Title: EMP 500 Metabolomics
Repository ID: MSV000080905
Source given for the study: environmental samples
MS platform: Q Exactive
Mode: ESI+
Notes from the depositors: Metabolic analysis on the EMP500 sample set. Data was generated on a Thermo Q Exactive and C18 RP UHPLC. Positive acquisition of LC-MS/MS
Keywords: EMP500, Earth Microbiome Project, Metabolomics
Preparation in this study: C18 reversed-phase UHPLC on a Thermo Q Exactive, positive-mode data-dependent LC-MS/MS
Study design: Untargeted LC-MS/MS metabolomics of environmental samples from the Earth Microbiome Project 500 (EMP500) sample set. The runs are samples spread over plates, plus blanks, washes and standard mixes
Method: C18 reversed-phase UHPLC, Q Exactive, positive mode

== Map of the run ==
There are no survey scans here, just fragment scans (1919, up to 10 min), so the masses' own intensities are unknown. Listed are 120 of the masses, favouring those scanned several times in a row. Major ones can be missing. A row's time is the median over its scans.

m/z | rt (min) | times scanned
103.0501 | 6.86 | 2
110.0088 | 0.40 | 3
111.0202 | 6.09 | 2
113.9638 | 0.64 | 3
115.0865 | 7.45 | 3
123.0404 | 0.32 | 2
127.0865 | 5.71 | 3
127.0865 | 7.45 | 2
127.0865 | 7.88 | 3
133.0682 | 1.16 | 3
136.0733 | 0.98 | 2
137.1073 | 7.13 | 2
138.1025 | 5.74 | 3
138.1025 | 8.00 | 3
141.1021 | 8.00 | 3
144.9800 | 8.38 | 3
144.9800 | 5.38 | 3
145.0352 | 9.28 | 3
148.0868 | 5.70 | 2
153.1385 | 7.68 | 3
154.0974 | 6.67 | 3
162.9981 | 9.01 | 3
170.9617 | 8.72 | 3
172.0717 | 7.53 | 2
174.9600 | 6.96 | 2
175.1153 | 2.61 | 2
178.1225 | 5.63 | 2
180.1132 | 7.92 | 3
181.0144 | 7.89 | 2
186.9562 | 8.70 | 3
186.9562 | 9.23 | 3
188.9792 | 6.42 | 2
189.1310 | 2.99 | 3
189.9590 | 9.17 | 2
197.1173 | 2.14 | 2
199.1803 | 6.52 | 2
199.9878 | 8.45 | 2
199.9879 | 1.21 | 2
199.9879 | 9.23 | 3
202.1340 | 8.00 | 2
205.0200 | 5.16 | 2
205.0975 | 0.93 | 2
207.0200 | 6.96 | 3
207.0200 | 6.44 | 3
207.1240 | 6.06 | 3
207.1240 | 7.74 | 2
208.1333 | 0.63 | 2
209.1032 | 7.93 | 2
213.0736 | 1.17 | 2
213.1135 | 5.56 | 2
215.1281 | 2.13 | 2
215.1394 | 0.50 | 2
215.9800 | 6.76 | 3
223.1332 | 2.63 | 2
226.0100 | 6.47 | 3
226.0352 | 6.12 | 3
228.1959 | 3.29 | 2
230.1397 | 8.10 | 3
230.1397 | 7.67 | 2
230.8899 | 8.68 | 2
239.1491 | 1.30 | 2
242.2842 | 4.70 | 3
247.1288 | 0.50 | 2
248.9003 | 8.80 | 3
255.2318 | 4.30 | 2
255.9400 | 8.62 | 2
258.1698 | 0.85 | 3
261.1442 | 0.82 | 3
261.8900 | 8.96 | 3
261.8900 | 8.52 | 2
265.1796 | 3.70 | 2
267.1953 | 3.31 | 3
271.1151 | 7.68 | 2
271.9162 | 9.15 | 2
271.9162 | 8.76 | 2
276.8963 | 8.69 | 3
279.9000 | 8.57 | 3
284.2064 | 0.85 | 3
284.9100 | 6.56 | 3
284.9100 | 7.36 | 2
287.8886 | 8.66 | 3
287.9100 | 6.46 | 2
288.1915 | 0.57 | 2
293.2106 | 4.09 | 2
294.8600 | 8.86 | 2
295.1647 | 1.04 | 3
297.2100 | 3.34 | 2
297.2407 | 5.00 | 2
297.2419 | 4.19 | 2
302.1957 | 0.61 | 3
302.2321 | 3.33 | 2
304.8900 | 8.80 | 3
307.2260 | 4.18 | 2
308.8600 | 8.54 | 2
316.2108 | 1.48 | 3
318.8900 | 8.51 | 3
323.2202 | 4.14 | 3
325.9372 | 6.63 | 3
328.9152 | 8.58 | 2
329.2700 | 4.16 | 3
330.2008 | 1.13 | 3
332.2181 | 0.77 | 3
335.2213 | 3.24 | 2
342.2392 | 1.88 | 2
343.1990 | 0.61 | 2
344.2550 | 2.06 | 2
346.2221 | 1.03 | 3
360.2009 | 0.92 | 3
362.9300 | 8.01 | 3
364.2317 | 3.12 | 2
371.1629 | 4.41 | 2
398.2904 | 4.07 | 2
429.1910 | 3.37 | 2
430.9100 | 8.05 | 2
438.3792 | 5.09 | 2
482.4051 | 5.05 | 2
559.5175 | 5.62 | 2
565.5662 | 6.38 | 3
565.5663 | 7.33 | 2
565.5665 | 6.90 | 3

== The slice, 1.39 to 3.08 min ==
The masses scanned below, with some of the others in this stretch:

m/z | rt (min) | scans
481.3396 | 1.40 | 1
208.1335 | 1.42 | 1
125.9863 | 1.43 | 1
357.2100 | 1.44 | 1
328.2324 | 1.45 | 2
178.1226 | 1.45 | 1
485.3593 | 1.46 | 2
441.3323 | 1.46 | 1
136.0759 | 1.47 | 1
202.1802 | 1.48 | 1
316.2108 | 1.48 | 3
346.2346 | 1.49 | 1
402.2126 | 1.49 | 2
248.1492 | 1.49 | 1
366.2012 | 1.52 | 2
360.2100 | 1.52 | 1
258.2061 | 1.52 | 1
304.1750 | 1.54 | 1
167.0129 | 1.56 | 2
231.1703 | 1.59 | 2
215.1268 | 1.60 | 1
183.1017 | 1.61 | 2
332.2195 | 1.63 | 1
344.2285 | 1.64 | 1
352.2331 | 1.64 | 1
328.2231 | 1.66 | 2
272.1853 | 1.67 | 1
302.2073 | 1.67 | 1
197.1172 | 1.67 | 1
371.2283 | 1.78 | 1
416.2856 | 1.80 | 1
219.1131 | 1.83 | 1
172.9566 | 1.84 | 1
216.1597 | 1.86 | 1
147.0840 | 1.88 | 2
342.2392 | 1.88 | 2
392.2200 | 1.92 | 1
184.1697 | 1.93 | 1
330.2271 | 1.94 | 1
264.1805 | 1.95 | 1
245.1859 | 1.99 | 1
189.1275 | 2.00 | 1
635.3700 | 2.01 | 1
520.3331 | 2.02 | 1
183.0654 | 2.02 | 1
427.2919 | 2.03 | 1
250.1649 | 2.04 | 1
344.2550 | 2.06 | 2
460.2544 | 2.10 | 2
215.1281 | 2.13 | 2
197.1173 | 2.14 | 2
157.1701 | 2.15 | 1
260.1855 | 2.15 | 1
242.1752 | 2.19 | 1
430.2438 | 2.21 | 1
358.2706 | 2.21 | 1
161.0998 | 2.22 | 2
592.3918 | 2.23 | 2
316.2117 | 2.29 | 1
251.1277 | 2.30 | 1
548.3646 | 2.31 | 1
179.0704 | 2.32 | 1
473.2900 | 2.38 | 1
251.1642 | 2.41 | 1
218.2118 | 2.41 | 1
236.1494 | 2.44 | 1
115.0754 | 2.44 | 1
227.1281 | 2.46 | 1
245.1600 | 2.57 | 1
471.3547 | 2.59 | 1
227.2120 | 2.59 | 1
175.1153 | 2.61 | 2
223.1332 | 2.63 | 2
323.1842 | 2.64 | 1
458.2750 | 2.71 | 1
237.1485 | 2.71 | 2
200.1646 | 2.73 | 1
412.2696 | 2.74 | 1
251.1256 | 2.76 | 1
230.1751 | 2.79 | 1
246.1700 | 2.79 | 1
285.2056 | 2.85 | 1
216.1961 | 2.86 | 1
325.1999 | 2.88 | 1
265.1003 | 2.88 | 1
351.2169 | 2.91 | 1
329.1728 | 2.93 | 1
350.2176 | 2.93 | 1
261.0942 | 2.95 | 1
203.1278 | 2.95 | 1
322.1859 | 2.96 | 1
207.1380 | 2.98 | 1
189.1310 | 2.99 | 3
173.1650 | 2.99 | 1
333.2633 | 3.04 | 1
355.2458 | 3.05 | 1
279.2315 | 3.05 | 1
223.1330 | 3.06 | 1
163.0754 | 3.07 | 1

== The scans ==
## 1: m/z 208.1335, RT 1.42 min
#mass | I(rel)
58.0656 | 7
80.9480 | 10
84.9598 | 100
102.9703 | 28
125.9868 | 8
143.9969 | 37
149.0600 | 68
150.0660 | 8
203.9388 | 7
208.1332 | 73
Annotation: Best ion formula, uncertain: C12H18NO2+. Much of the strong signal is not assigned to this ion.

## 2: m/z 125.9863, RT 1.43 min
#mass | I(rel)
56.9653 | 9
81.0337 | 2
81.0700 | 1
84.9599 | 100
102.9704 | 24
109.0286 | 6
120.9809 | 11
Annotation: Reads as calcium adduct ion (CaC3H4NO2+).

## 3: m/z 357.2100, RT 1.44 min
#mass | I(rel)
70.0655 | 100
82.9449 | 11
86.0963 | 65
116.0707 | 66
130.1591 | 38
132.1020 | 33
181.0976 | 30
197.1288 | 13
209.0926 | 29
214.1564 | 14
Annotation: Fragments with one fitting formula: 130.1591 C8H20N+, 116.0707 C5H10NO2+, 86.0963 C5H12N+, 70.0655 C4H8N+. Possible markers: 86.0963 (leucine or isoleucine immonium), 70.0655 (proline immonium). Formula: undetermined. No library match.

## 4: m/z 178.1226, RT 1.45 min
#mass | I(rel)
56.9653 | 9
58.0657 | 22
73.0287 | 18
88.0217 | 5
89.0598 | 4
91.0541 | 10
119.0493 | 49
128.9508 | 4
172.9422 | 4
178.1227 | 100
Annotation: Ion formula C11H16NO+; adduct and structure open.
Annotated peaks:
  m/z 58.0657 C3H8N+
  m/z 91.0541 C7H7+ loss of C4H9NO
  m/z 119.0493 C8H7O+ loss of C3H9N
  m/z 178.1227 precursor
Structure candidates for C11H16NO [M]+, most likely first:
  trimethyl(phenacyl)azanium, C[N+](C)(C)CC(=O)c1ccccc1, p=0.40
  (2-formylphenyl)methyl-trimethylazanium, C[N+](C)(C)Cc1ccccc1C=O, p=0.14
  (3-formylphenyl)methyl-trimethylazanium, C[N+](C)(C)Cc1cccc(C=O)c1, p=0.10
  (4-formylphenyl)methyl-trimethylazanium, C[N+](C)(C)Cc1ccc(C=O)cc1, p=0.03
  none of these, p=0.33

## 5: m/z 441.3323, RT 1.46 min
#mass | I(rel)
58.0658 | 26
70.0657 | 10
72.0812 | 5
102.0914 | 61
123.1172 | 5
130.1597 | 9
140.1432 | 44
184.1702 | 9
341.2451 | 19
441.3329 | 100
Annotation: Ion C24H45N2O5+, likely [M+H]+ of C24H44N2O5; structure open. Class: Piperidines.
Annotated peaks:
  m/z 58.0658 C3H8N+
  m/z 70.0657 C4H8N+
  m/z 72.0812 C4H10N+
  m/z 102.0914 C5H12NO+
  m/z 123.1172 C9H15+
  m/z 130.1597 C8H20N+
  m/z 140.1432 C9H18N+
  m/z 184.1702 C11H22NO+
  m/z 341.2451 C18H33N2O4+
  m/z 441.3329 precursor
Structure candidates for C24H44N2O5 [M+H]+, most likely first:
  CC1(C)CC(OC(=O)CCC(=O)OC2CC(C)(C)N(CCO)C(C)(C)C2)CC(C)(C)N1 (in silico), p=0.12
  none of these, p=0.88

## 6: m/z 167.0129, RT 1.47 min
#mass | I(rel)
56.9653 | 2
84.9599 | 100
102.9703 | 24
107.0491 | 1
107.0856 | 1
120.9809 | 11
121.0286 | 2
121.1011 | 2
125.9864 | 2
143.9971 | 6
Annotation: Likely inorganic or metal-containing ion.

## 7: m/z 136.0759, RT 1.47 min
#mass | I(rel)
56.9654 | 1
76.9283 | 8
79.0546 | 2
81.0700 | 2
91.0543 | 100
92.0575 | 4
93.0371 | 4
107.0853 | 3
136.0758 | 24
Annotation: Ion formula C8H10NO+; adduct and structure open. Class: Benzene and substituted derivatives.
Annotated peaks:
  m/z 91.0543 C7H7+ loss of CH3NO
  m/z 136.0758 precursor

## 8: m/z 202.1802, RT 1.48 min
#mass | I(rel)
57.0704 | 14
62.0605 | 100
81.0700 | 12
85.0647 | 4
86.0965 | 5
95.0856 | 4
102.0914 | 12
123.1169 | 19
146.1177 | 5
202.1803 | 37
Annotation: [M+H]+ of C11H23NO2, probably 4-Hydroxy-1-(2-hydroxyethyl)-2,2,6,6-tetramethylpiperidine, CC1(C)CC(O)CC(C)(C)N1CCO.
Annotated peaks:
  m/z 57.0704 C4H9+
  m/z 62.0605 C2H8NO+
  m/z 81.0700 C6H9+
  m/z 85.0647 C5H9O+
  m/z 86.0965 C5H12N+
  m/z 102.0914 C5H12NO+
  m/z 123.1169 C9H15+
  m/z 146.1177 C7H16NO2+ loss of C4H8
  m/z 202.1803 precursor
Structure candidates for C11H23NO2 [M+H]+, most likely first:
  4-Hydroxy-1-(2-hydroxyethyl)-2,2,6,6-tetramethylpiperidine, CC1(C)CC(O)CC(C)(C)N1CCO, p=0.84
  none of these, p=0.16

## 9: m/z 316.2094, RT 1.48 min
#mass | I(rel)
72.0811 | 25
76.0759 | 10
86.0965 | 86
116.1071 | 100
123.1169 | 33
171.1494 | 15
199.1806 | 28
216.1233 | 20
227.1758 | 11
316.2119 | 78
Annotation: Best ion formula, uncertain: C16H30NO5+. A better scan would help confirm this.
Annotated peaks:
  m/z 72.0811 C4H10N+
  m/z 76.0759 C3H10NO+
  m/z 86.0965 C5H12N+
  m/z 116.1071 C6H14NO+
  m/z 123.1169 C9H15+
  m/z 216.1233 C10H18NO4+
  m/z 316.2119 precursor
Structure candidates for C16H29NO5 [M+H]+, most likely first:
  COC(=O)CCC(=O)OCCN1C(C)(C)CC(O)CC1(C)C, p=0.27
  C=C(CC(=O)OC)OOCCN1C(C)(C)CC(O)CC1(C)C, p=0.03
  none of these, p=0.70

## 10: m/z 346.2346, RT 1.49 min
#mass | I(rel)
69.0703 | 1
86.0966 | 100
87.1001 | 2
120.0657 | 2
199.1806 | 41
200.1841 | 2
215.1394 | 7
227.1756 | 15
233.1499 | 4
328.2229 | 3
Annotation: Ion C16H32N3O5+, likely [M+H]+ of C16H31N3O5; structure open. Class: Polypeptides.
Annotated peaks:
  m/z 86.0966 C5H12N+
  m/z 199.1806 C11H23N2O+
  m/z 215.1394 C10H19N2O3+
  m/z 227.1756 C12H23N2O2+
  m/z 233.1499 C10H21N2O4+

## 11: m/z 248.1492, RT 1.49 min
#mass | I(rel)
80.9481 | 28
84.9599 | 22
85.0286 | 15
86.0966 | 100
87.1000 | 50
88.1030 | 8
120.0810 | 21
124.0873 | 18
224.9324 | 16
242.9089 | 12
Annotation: Best ion formula, uncertain: C11H22NO5+.

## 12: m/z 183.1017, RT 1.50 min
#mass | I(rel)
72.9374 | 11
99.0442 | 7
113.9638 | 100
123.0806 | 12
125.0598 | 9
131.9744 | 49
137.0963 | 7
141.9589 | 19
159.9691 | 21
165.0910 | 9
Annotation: Likely inorganic or metal-containing ion.

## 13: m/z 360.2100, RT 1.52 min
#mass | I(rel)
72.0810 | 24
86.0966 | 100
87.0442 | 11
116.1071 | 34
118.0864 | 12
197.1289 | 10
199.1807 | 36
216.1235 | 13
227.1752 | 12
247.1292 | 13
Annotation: Best ion formula, uncertain: C16H30N3O6+. A better scan would help confirm this.
Annotated peaks:
  m/z 72.0810 C4H10N+
  m/z 86.0966 C5H12N+
  m/z 87.0442 C4H7O2+
  m/z 116.1071 C6H14NO+
  m/z 118.0864 C5H12NO2+
  m/z 197.1289 C10H17N2O2+
  m/z 199.1807 C11H23N2O+
  m/z 216.1235 C10H18NO4+
  m/z 227.1752 C12H23N2O2+
  m/z 247.1292 C10H19N2O5+

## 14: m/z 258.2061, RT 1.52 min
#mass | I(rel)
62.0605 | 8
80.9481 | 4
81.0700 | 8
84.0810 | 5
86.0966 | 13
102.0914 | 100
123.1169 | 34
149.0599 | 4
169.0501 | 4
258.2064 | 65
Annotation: Ion C14H28NO3+, likely [M+H]+ of C14H27NO3; structure open.
Annotated peaks:
  m/z 62.0605 C2H8NO+
  m/z 81.0700 C6H9+
  m/z 84.0810 C5H10N+
  m/z 86.0966 C5H12N+
  m/z 102.0914 C5H12NO+
  m/z 123.1169 C9H15+
  m/z 258.2064 precursor

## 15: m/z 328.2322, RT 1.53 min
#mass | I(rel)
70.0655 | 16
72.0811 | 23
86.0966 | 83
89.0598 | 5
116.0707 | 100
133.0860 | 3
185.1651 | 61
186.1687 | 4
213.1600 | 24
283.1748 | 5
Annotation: Best ion formula, uncertain: C14H34NO7+. Class: Organooxygen compounds. A better scan would help confirm this.
Annotated peaks:
  m/z 89.0598 C4H9O2+
  m/z 283.1748 C12H27O7+ loss of C2H7N

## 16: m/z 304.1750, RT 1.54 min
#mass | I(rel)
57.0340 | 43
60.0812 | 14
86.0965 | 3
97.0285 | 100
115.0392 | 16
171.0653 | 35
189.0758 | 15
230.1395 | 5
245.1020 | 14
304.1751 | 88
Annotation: Ion formula C14H26NO6+; adduct and structure open.
Annotated peaks:
  m/z 57.0340 C3H5O+
  m/z 60.0812 C3H10N+
  m/z 97.0285 C5H5O2+
  m/z 115.0392 C5H7O3+
  m/z 171.0653 C8H11O4+
  m/z 189.0758 C8H13O5+
  m/z 230.1395 C11H20NO4+ loss of C3H6O2
  m/z 245.1020 C11H17O6+ loss of C3H9N
  m/z 304.1751 precursor

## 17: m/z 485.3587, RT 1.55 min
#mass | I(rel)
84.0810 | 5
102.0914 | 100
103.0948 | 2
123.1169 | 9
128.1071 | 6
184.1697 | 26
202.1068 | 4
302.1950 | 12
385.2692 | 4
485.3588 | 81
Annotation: [M+H]+ of C26H48N2O6, probably CC1(C)CC(OC(=O)CCC(=O)OC2CC(C)(C)N(CCO)C(C)(C)C2)CC(C)(C)N1CCO. Class: Piperidines.
Annotated peaks:
  m/z 84.0810 C5H10N+ tetrahydropyridinium (piperidine type)
  m/z 102.0914 C5H12NO+
  m/z 123.1169 C9H15+
  m/z 128.1071 C7H14NO+
  m/z 184.1697 C11H22NO+ (piece *C1CC(C)(C)N(CCO)C(C)(C)C1)
  m/z 202.1068 C9H16NO4+
  m/z 302.1950 C15H28NO5+ (piece *OC(=O)CCC(=O)OC1CC(C)(C)N(CCO)C(C)(C)C1)
  m/z 385.2692 C20H37N2O5+
  m/z 485.3588 precursor
Structure candidates for C26H48N2O6 [M+H]+, most likely first:
  CC1(C)CC(OC(=O)CCC(=O)OC2CC(C)(C)N(CCO)C(C)(C)C2)CC(C)(C)N1CCO, p=0.72
  CCON1C(C)(C)CC(OC(=O)CCC(=O)OC2CC(C)(C)N(OCC)C(C)(C)C2)CC1(C)C, p=0.04
  none of these, p=0.24

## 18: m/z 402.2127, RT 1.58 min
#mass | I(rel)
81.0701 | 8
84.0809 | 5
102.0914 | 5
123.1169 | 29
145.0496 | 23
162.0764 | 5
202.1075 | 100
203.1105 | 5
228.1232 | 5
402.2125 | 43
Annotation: Ion C19H32NO8+, likely [M+H]+ of C19H31NO8; structure open. Class: Carboxylic acids and derivatives.
Annotated peaks:
  m/z 81.0701 C6H9+
  m/z 84.0809 C5H10N+
  m/z 102.0914 C5H12NO+
  m/z 123.1169 C9H15+
  m/z 145.0496 C6H9O4+
  m/z 162.0764 C6H12NO4+
  m/z 202.1075 C9H16NO4+
  m/z 228.1232 C11H18NO4+
  m/z 402.2125 precursor
Structure candidates for C19H31NO8 [M+H]+, most likely first:
  CC1(C)CC(OC(=O)CCC(=O)O)CC(C)(C)N1CCOC(=O)CCC(=O)O (in silico), p=0.22
  none of these, p=0.78

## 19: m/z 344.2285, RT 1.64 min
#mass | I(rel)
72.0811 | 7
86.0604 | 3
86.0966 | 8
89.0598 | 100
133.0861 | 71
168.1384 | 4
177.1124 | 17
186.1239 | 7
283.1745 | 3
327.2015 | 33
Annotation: heptaethylene glycol, OCCOCCOCCOCCOCCOCCOCCO; C14H30O8, [M+NH4]+. No standard was run. Class: Organooxygen compounds.
Annotated peaks:
  m/z 89.0598 C4H9O2+ (piece *CCOCCO)
  m/z 133.0861 C6H13O3+ (piece *CCOCCOCCO)
  m/z 168.1384 C10H18NO+
  m/z 177.1124 C8H17O4+ (piece *CCOCCOCCOCCO)
  m/z 327.2015 C14H31O8+ loss of NH3
Structure candidates for C14H30O8 [M+NH4]+, most likely first:
  heptaethylene glycol, OCCOCCOCCOCCOCCOCCOCCO, p=0.95
  none of these, p=0.05

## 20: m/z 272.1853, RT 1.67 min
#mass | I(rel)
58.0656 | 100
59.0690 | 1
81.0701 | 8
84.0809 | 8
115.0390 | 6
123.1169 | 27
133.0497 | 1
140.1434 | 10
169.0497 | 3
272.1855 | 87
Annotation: Ion C14H26NO4+, likely [M+H]+ of C14H25NO4; structure open. Class: Fatty Acyls.
Annotated peaks:
  m/z 58.0656 C3H8N+
  m/z 81.0701 C6H9+
  m/z 84.0809 C5H10N+
  m/z 115.0390 C5H7O3+
  m/z 123.1169 C9H15+
  m/z 140.1434 C9H18N+
  m/z 272.1855 precursor
Structure candidates for C14H25NO4 [M+H]+, most likely first:
  COC(=O)CCC(=O)OC1CC(C)(C)NC(C)(C)C1, p=0.25
  CC1(C)CC(OC(=O)CCCC(=O)O)CC(C)(C)N1, p=0.23
  CC(CC(=O)OC1CC(C)(C)NC(C)(C)C1)C(=O)O, p=0.04
  none of these, p=0.48

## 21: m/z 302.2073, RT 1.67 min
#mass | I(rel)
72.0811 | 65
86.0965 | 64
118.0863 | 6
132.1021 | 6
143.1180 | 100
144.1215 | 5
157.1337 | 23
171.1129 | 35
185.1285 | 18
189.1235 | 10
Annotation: Ion C14H28N3O4+, likely [M+H]+ of C14H27N3O4; structure open.
Annotated peaks:
  m/z 72.0811 C4H10N+
  m/z 86.0965 C5H12N+
  m/z 118.0863 C5H12NO2+
  m/z 132.1021 C6H14NO2+
  m/z 143.1180 C7H15N2O+
  m/z 157.1337 C8H17N2O+
  m/z 171.1129 C8H15N2O2+
  m/z 185.1285 C9H17N2O2+
  m/z 189.1235 C8H17N2O3+
Structure candidates for C14H27N3O4 [M+H]+, most likely first:
  Ala-Val-Ile, CCC(C)C(NC(=O)C(NC(=O)C(C)N)C(C)C)C(=O)O, p=0.18
  Ala-Val-Leu, CC(C)CC(NC(=O)C(NC(=O)C(C)N)C(C)C)C(=O)O, p=0.12
  none of these, p=0.70

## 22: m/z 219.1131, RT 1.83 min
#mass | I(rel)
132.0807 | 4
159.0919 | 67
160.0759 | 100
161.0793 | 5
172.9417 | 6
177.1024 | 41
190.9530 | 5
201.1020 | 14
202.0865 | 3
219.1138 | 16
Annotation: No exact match. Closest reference: C5:0 Serotonin, CCCCC(=O)NCCc1c[nH]c2ccc(O)cc12 ([M+H]+ 261.1598), shifted by -42.0470 (-C3H6). That gives C12H14N2O2 ([M+H]+). Treat the relationship as a lead only.
Annotated peaks:
  m/z 132.0807 C9H10N+ loss of C3H5NO2
  m/z 159.0919 C10H11N2+ loss of C2H4O2
  m/z 160.0759 C10H10NO+ loss of C2H5NO
  m/z 177.1024 C10H13N2O+ loss of C2H2O
  m/z 201.1020 C12H13N2O+ loss of H2O
  m/z 202.0865 C12H12NO2+ loss of NH3
  m/z 219.1138 precursor

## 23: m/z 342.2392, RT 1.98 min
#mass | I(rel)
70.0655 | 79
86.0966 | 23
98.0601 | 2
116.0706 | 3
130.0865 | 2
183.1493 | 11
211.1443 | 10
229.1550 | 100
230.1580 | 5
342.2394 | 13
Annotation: Neutral formula C17H31N3O4 ([M+H]+); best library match diprotin A, SMILES CCC(C)C(N)C(=O)N1CCCC1C(=O)NC(C(=O)O)C(C)CC. Isomers are not excluded. Belongs to Organic acids and derivatives > Carboxylic acids and derivatives.
Annotated peaks:
  m/z 70.0655 C4H8N+
  m/z 86.0966 C5H12N+
  m/z 98.0601 C5H8NO+
  m/z 183.1493 C10H19N2O+
  m/z 211.1443 C11H19N2O2+
  m/z 229.1550 C11H21N2O3+
  m/z 342.2394 precursor

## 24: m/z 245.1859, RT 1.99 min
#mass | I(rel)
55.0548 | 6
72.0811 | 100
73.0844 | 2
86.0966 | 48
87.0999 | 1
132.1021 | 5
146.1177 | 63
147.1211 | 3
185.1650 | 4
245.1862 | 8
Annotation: Ion C12H25N2O3+, likely [M+H]+ of C12H24N2O3; structure open. Class: Carboxylic acids and derivatives.
Annotated peaks:
  m/z 55.0548 C4H7+
  m/z 72.0811 C4H10N+
  m/z 86.0966 C5H12N+
  m/z 132.1021 C6H14NO2+
  m/z 146.1177 C7H16NO2+ loss of C5H9NO
  m/z 245.1862 precursor

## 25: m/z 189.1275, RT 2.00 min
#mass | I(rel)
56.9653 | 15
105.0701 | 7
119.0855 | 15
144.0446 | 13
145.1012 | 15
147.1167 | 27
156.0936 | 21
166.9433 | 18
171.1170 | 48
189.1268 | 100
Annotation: Level 4: C13H17O+.
Annotated peaks:
  m/z 105.0701 C8H9+ loss of C5H8O
  m/z 119.0855 C9H11+ loss of C4H6O
  m/z 145.1012 C11H13+ loss of C2H4O
  m/z 147.1167 C11H15+ loss of C2H2O
  m/z 156.0936 C12H12+•
  m/z 171.1170 C13H15+ loss of H2O
  m/z 189.1268 precursor

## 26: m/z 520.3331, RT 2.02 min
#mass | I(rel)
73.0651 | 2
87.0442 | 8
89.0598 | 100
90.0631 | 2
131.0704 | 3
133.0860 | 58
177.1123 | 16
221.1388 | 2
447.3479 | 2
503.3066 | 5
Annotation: Neutral formula C22H46O12 ([M+NH4]+); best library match undecaethylene glycol, SMILES C(CO)OCCOCCOCCOCCOCCOCCOCCOCCOCCOCCO. (Organic oxygen compounds > Organooxygen compounds).
Annotated peaks:
  m/z 73.0651 C4H9O+
  m/z 87.0442 C4H7O2+
  m/z 89.0598 C4H9O2+ (piece *CCOCCO)
  m/z 131.0704 C6H11O3+
  m/z 133.0860 C6H13O3+ (piece *CCOCCOCCO)
  m/z 177.1123 C8H17O4+ (piece *CCOCCOCCOCCO)
  m/z 221.1388 C10H21O5+ (piece *CCOCCOCCOCCOCCO)
  m/z 503.3066 C22H47O12+ loss of NH3

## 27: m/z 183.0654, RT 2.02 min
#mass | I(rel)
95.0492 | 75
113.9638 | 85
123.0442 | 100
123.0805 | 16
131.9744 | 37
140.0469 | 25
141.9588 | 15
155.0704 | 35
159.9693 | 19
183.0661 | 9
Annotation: Ion C9H11O4+, likely [M+H]+ of C9H10O4; structure open.
Annotated peaks:
  m/z 95.0492 C6H7O+ loss of C3H4O3
  m/z 123.0442 C7H7O2+ loss of C2H4O2
  m/z 140.0469 C7H8O3+•
  m/z 155.0704 C8H11O3+ loss of CO
  m/z 183.0661 precursor
Structure candidates for C9H10O4 [M+H]+, most likely first:
  Syringaldehyde, COc1cc(C=O)cc(OC)c1O, p=0.39
  none of these, p=0.61

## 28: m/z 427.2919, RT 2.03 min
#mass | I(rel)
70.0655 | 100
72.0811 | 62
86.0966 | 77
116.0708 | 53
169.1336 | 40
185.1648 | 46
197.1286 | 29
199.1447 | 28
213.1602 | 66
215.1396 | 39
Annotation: Ion C21H39N4O5+, likely [M+H]+ of C21H38N4O5; structure open.
Annotated peaks:
  m/z 70.0655 C4H8N+
  m/z 72.0811 C4H10N+
  m/z 86.0966 C5H12N+
  m/z 116.0708 C5H10NO2+
  m/z 169.1336 C9H17N2O+
  m/z 185.1648 C10H21N2O+
  m/z 197.1286 C10H17N2O2+
  m/z 199.1447 C10H19N2O2+
  m/z 213.1602 C11H21N2O2+
  m/z 215.1396 C10H19N2O3+

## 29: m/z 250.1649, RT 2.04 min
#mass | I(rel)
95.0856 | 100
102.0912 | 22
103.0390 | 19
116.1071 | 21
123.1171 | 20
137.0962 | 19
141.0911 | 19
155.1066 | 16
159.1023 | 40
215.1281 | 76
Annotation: Ion formula C11H24NO5+; adduct and structure open.
Annotated peaks:
  m/z 95.0856 C7H11+
  m/z 103.0390 C4H7O3+
  m/z 123.1171 C9H15+
  m/z 137.0962 C9H13O+
  m/z 141.0911 C8H13O2+
  m/z 155.1066 C9H15O2+
  m/z 159.1023 C8H15O3+ loss of C3H9NO2
  m/z 215.1281 C11H19O4+ loss of H2O + NH3

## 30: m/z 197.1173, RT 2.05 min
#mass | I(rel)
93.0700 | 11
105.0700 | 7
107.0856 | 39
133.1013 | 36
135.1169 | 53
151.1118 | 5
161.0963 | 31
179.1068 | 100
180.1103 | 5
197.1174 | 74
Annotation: Neutral formula C11H16O3 ([M+H]+); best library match Loliolide, SMILES C1C(O)CC(C)(C)C2=CC(=O)OC12C. Belongs to Benzofurans.
Annotated peaks:
  m/z 93.0700 C7H9+
  m/z 105.0700 C8H9+ loss of C3H8O3
  m/z 107.0856 C8H11+ loss of C3H6O3
  m/z 133.1013 C10H13+ loss of CH2O2 + H2O
  m/z 135.1169 C10H15+ loss of CH2O3
  m/z 151.1118 C10H15O+ loss of CH2O2
  m/z 161.0963 C11H13O+ loss of 2 H2O
  m/z 179.1068 C11H15O2+ loss of H2O
  m/z 197.1174 precursor

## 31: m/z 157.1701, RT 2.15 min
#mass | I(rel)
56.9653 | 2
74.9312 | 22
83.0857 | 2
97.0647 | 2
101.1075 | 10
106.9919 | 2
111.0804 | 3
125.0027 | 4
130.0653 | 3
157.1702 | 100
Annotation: Losses from the precursor: C4H8 to 101.1075. Fragments with one fitting formula: 101.1075 C5H13N2+, 83.0857 C6H11+. Formula: undetermined. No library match.

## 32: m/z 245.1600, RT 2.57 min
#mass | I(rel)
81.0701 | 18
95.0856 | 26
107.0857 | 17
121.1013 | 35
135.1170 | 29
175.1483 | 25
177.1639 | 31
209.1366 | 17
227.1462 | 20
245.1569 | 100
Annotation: Formula: undetermined. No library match.

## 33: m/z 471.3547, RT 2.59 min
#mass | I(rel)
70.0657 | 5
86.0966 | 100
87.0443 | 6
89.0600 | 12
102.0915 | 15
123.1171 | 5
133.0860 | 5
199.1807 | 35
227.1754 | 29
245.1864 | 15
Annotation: Ion formula C24H47N4O5+; adduct and structure open.
Annotated peaks:
  m/z 70.0657 C4H8N+
  m/z 86.0966 C5H12N+
  m/z 87.0443 C4H7O2+
  m/z 102.0915 C5H12NO+
  m/z 123.1171 C9H15+
  m/z 199.1807 C11H23N2O+
  m/z 227.1754 C12H23N2O2+
  m/z 245.1864 C12H25N2O3+

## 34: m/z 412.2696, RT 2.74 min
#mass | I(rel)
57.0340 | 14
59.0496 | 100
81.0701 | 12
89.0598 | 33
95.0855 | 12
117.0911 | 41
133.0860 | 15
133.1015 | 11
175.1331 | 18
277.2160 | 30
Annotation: Ion formula C22H38NO6+; adduct and structure open.
Annotated peaks:
  m/z 57.0340 C3H5O+
  m/z 59.0496 C3H7O+
  m/z 81.0701 C6H9+
  m/z 95.0855 C7H11+
  m/z 117.0911 C6H13O2+
  m/z 133.1015 C10H13+
  m/z 175.1331 C9H19O3+
  m/z 277.2160 C18H29O2+

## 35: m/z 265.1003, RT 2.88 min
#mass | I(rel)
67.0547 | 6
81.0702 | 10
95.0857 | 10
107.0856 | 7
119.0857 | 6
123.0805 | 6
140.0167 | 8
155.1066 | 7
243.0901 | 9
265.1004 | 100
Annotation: Fragments with one fitting formula: 119.0857 C9H11+, 107.0856 C8H11+, 95.0857 C7H11+, 81.0702 C6H9+, 67.0547 C5H7+. Formula: undetermined. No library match.

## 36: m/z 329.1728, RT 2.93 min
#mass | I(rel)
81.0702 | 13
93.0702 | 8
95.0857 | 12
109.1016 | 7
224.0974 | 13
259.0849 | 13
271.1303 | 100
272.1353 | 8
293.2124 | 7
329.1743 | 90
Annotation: Ion C18H26NaO4+, likely [M+Na]+ of C18H26O4; structure open.
Annotated peaks:
  m/z 81.0702 C6H9+
  m/z 93.0702 C7H9+
  m/z 95.0857 C7H11+
  m/z 109.1016 C8H13+
  m/z 271.1303 C15H20NaO3+ loss of C3H6O
  m/z 329.1743 precursor
Structure candidates for C18H26O4 [M+Na]+, most likely first:
  C=C1C(=O)OC2C1CCC(C)C1CCC3OC(C)(C)OCC312, p=0.05
  C=C1C(=O)OC2CC(C)C3CC4OC(C)(C)OC4C3(C)CC12, p=0.05
  none of these, p=0.90

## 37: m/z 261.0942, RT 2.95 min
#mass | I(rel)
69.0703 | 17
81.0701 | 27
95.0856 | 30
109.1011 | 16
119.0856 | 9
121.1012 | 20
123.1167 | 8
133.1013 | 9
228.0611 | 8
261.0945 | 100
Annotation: Best ion formula, uncertain: C15H17O2S+.
Annotated peaks:
  m/z 69.0703 C5H9+
  m/z 81.0701 C6H9+
  m/z 95.0856 C7H11+
  m/z 109.1011 C8H13+
  m/z 119.0856 C9H11+
  m/z 121.1012 C9H13+
  m/z 133.1013 C10H13+
  m/z 228.0611 C14H12OS+•
  m/z 261.0945 precursor

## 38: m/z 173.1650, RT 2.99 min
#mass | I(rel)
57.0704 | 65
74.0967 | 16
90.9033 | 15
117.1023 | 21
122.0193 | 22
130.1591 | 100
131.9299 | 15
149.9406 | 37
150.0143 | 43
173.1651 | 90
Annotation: Ion C9H21N2O+, likely [M+H]+ of C9H20N2O; structure open. Class: Organic carbonic acids and derivatives.
Annotated peaks:
  m/z 57.0704 C4H9+
  m/z 74.0967 C4H12N+ loss of C5H9NO
  m/z 117.1023 C5H13N2O+ loss of C4H8
  m/z 130.1591 C8H20N+ loss of HNCO
  m/z 173.1651 precursor
Structure candidates for C9H20N2O [M+H]+, most likely first:
  1,1-dibutylurea, CCCCN(CCCC)C(N)=O, p=0.53
  none of these, p=0.47

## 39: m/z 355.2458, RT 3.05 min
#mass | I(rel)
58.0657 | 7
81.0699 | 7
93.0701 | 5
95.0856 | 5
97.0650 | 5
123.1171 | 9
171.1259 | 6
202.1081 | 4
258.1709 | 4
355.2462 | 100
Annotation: Fragments with one fitting formula: 123.1171 C9H15+, 95.0856 C7H11+, 93.0701 C7H9+, 81.0699 C6H9+, 58.0657 C3H8N+. Formula: undetermined. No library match.

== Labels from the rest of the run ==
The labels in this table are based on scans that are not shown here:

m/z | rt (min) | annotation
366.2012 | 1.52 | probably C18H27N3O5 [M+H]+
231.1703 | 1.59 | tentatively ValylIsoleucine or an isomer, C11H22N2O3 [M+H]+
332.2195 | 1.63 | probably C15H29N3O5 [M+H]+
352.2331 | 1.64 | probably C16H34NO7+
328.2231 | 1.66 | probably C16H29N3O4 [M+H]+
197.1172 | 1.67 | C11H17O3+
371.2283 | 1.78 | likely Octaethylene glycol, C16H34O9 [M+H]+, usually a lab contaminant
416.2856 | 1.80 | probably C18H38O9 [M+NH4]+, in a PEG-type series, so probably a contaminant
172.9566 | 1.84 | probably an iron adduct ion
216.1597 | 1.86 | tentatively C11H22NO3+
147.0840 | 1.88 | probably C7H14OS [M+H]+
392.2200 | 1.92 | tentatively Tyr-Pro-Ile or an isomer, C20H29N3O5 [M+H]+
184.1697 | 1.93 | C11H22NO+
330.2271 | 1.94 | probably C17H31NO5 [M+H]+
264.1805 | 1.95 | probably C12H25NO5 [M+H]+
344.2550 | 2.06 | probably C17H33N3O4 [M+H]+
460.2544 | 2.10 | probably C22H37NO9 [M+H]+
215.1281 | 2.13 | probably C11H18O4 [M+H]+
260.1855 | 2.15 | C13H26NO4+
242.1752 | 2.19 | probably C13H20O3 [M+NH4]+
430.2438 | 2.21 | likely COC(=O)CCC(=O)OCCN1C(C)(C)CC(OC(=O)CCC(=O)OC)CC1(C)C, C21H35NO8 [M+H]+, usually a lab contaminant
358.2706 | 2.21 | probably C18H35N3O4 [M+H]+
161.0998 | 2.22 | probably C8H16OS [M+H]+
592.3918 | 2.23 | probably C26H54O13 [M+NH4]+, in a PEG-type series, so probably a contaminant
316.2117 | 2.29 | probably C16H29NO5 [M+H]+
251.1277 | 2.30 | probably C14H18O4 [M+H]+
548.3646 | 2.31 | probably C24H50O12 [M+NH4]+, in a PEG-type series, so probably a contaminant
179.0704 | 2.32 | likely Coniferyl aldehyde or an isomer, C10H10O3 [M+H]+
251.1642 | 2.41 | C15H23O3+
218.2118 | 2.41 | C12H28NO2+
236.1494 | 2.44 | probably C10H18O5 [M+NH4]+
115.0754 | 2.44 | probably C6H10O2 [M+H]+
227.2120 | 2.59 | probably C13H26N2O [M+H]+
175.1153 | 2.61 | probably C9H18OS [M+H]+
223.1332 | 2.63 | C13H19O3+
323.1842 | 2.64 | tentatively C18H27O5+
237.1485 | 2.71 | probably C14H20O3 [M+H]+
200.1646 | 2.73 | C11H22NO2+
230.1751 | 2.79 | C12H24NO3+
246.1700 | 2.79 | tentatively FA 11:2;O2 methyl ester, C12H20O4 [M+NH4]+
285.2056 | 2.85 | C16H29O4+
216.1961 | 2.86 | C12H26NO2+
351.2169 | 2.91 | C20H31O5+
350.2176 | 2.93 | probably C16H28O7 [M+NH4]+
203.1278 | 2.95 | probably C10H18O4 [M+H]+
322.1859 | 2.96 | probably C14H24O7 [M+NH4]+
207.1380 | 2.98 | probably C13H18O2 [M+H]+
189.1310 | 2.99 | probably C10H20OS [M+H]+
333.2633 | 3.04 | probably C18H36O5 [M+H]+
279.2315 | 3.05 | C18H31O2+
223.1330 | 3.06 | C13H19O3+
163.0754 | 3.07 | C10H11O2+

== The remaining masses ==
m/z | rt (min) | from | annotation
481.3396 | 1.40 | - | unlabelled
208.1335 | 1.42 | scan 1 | tentatively C12H18NO2+ (the spectrum may be mixed)
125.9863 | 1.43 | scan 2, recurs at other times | probably a calcium adduct ion (perhaps background, or a peak's tail)
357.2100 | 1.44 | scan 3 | unlabelled
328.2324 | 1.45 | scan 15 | tentatively C14H34NO7+, in a PEG-type series, so probably a contaminant
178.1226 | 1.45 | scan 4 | C11H16NO+
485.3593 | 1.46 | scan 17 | likely CC1(C)CC(OC(=O)CCC(=O)OC2CC(C)(C)N(CCO)C(C)(C)C2)CC(C)(C)N1CCO, C26H48N2O6 [M+H]+, usually a lab contaminant
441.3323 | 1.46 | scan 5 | probably C24H44N2O5 [M+H]+
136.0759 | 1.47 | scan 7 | C8H10NO+
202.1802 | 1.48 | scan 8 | likely 4-Hydroxy-1-(2-hydroxyethyl)-2,2,6,6-tetramethylpiperidine, C11H23NO2 [M+H]+, usually a lab contaminant
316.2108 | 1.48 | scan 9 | tentatively C16H30NO5+
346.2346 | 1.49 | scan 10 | probably C16H31N3O5 [M+H]+
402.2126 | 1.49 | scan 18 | probably C19H31NO8 [M+H]+
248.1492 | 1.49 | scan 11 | tentatively C11H22NO5+
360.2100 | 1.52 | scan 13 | tentatively C16H30N3O6+
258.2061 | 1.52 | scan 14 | probably C14H27NO3 [M+H]+
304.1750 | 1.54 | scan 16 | C14H26NO6+
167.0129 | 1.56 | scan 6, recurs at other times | probably an inorganic or metal-containing ion (perhaps background, or a peak's tail)
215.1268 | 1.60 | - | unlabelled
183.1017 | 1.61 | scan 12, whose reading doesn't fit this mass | unlabelled
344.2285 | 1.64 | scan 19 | heptaethylene glycol, C14H30O8 [M+NH4]+, usually a lab contaminant
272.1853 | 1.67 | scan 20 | probably C14H25NO4 [M+H]+
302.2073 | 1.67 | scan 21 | probably C14H27N3O4 [M+H]+
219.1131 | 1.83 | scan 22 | probably C12H14N2O2 [M+H]+
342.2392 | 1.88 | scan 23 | putatively diprotin A or an isomer, C17H31N3O4 [M+H]+
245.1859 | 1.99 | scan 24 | probably C12H24N2O3 [M+H]+
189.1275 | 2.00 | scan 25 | C13H17O+
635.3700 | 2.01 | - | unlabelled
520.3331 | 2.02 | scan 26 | putatively undecaethylene glycol, C22H46O12 [M+NH4]+, usually a lab contaminant
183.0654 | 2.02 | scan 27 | probably C9H10O4 [M+H]+
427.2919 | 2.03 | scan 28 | probably C21H38N4O5 [M+H]+
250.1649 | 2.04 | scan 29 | C11H24NO5+
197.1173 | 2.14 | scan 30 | putatively Loliolide, C11H16O3 [M+H]+
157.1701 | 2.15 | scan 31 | unlabelled
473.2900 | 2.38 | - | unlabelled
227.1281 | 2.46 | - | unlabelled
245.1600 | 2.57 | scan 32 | unlabelled
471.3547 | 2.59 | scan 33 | C24H47N4O5+
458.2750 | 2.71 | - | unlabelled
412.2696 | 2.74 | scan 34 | C22H38NO6+
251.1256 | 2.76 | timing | probably [M+Na]+ of the molecule that gives 246.1700 (tentatively FA 11:2;O2 methyl ester)
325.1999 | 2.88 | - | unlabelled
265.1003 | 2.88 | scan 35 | unlabelled
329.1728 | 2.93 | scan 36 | probably C18H26O4 [M+Na]+
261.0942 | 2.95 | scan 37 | tentatively C15H17O2S+
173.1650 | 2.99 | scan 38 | probably C9H20N2O [M+H]+
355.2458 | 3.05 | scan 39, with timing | probably [M+Na]+ of the molecule that gives 333.2633 (C18H36O5)

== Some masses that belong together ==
- At 2.79 min, 2 masses probably come from one molecule, tentatively FA 11:2;O2 methyl ester (C12H20O4): 246.1700 [M+NH4]+ and 251.1256 [M+Na]+.
- At 3.04 min, 2 masses probably come from one molecule, C18H36O5: 333.2633 [M+H]+ and 355.2458 [M+Na]+.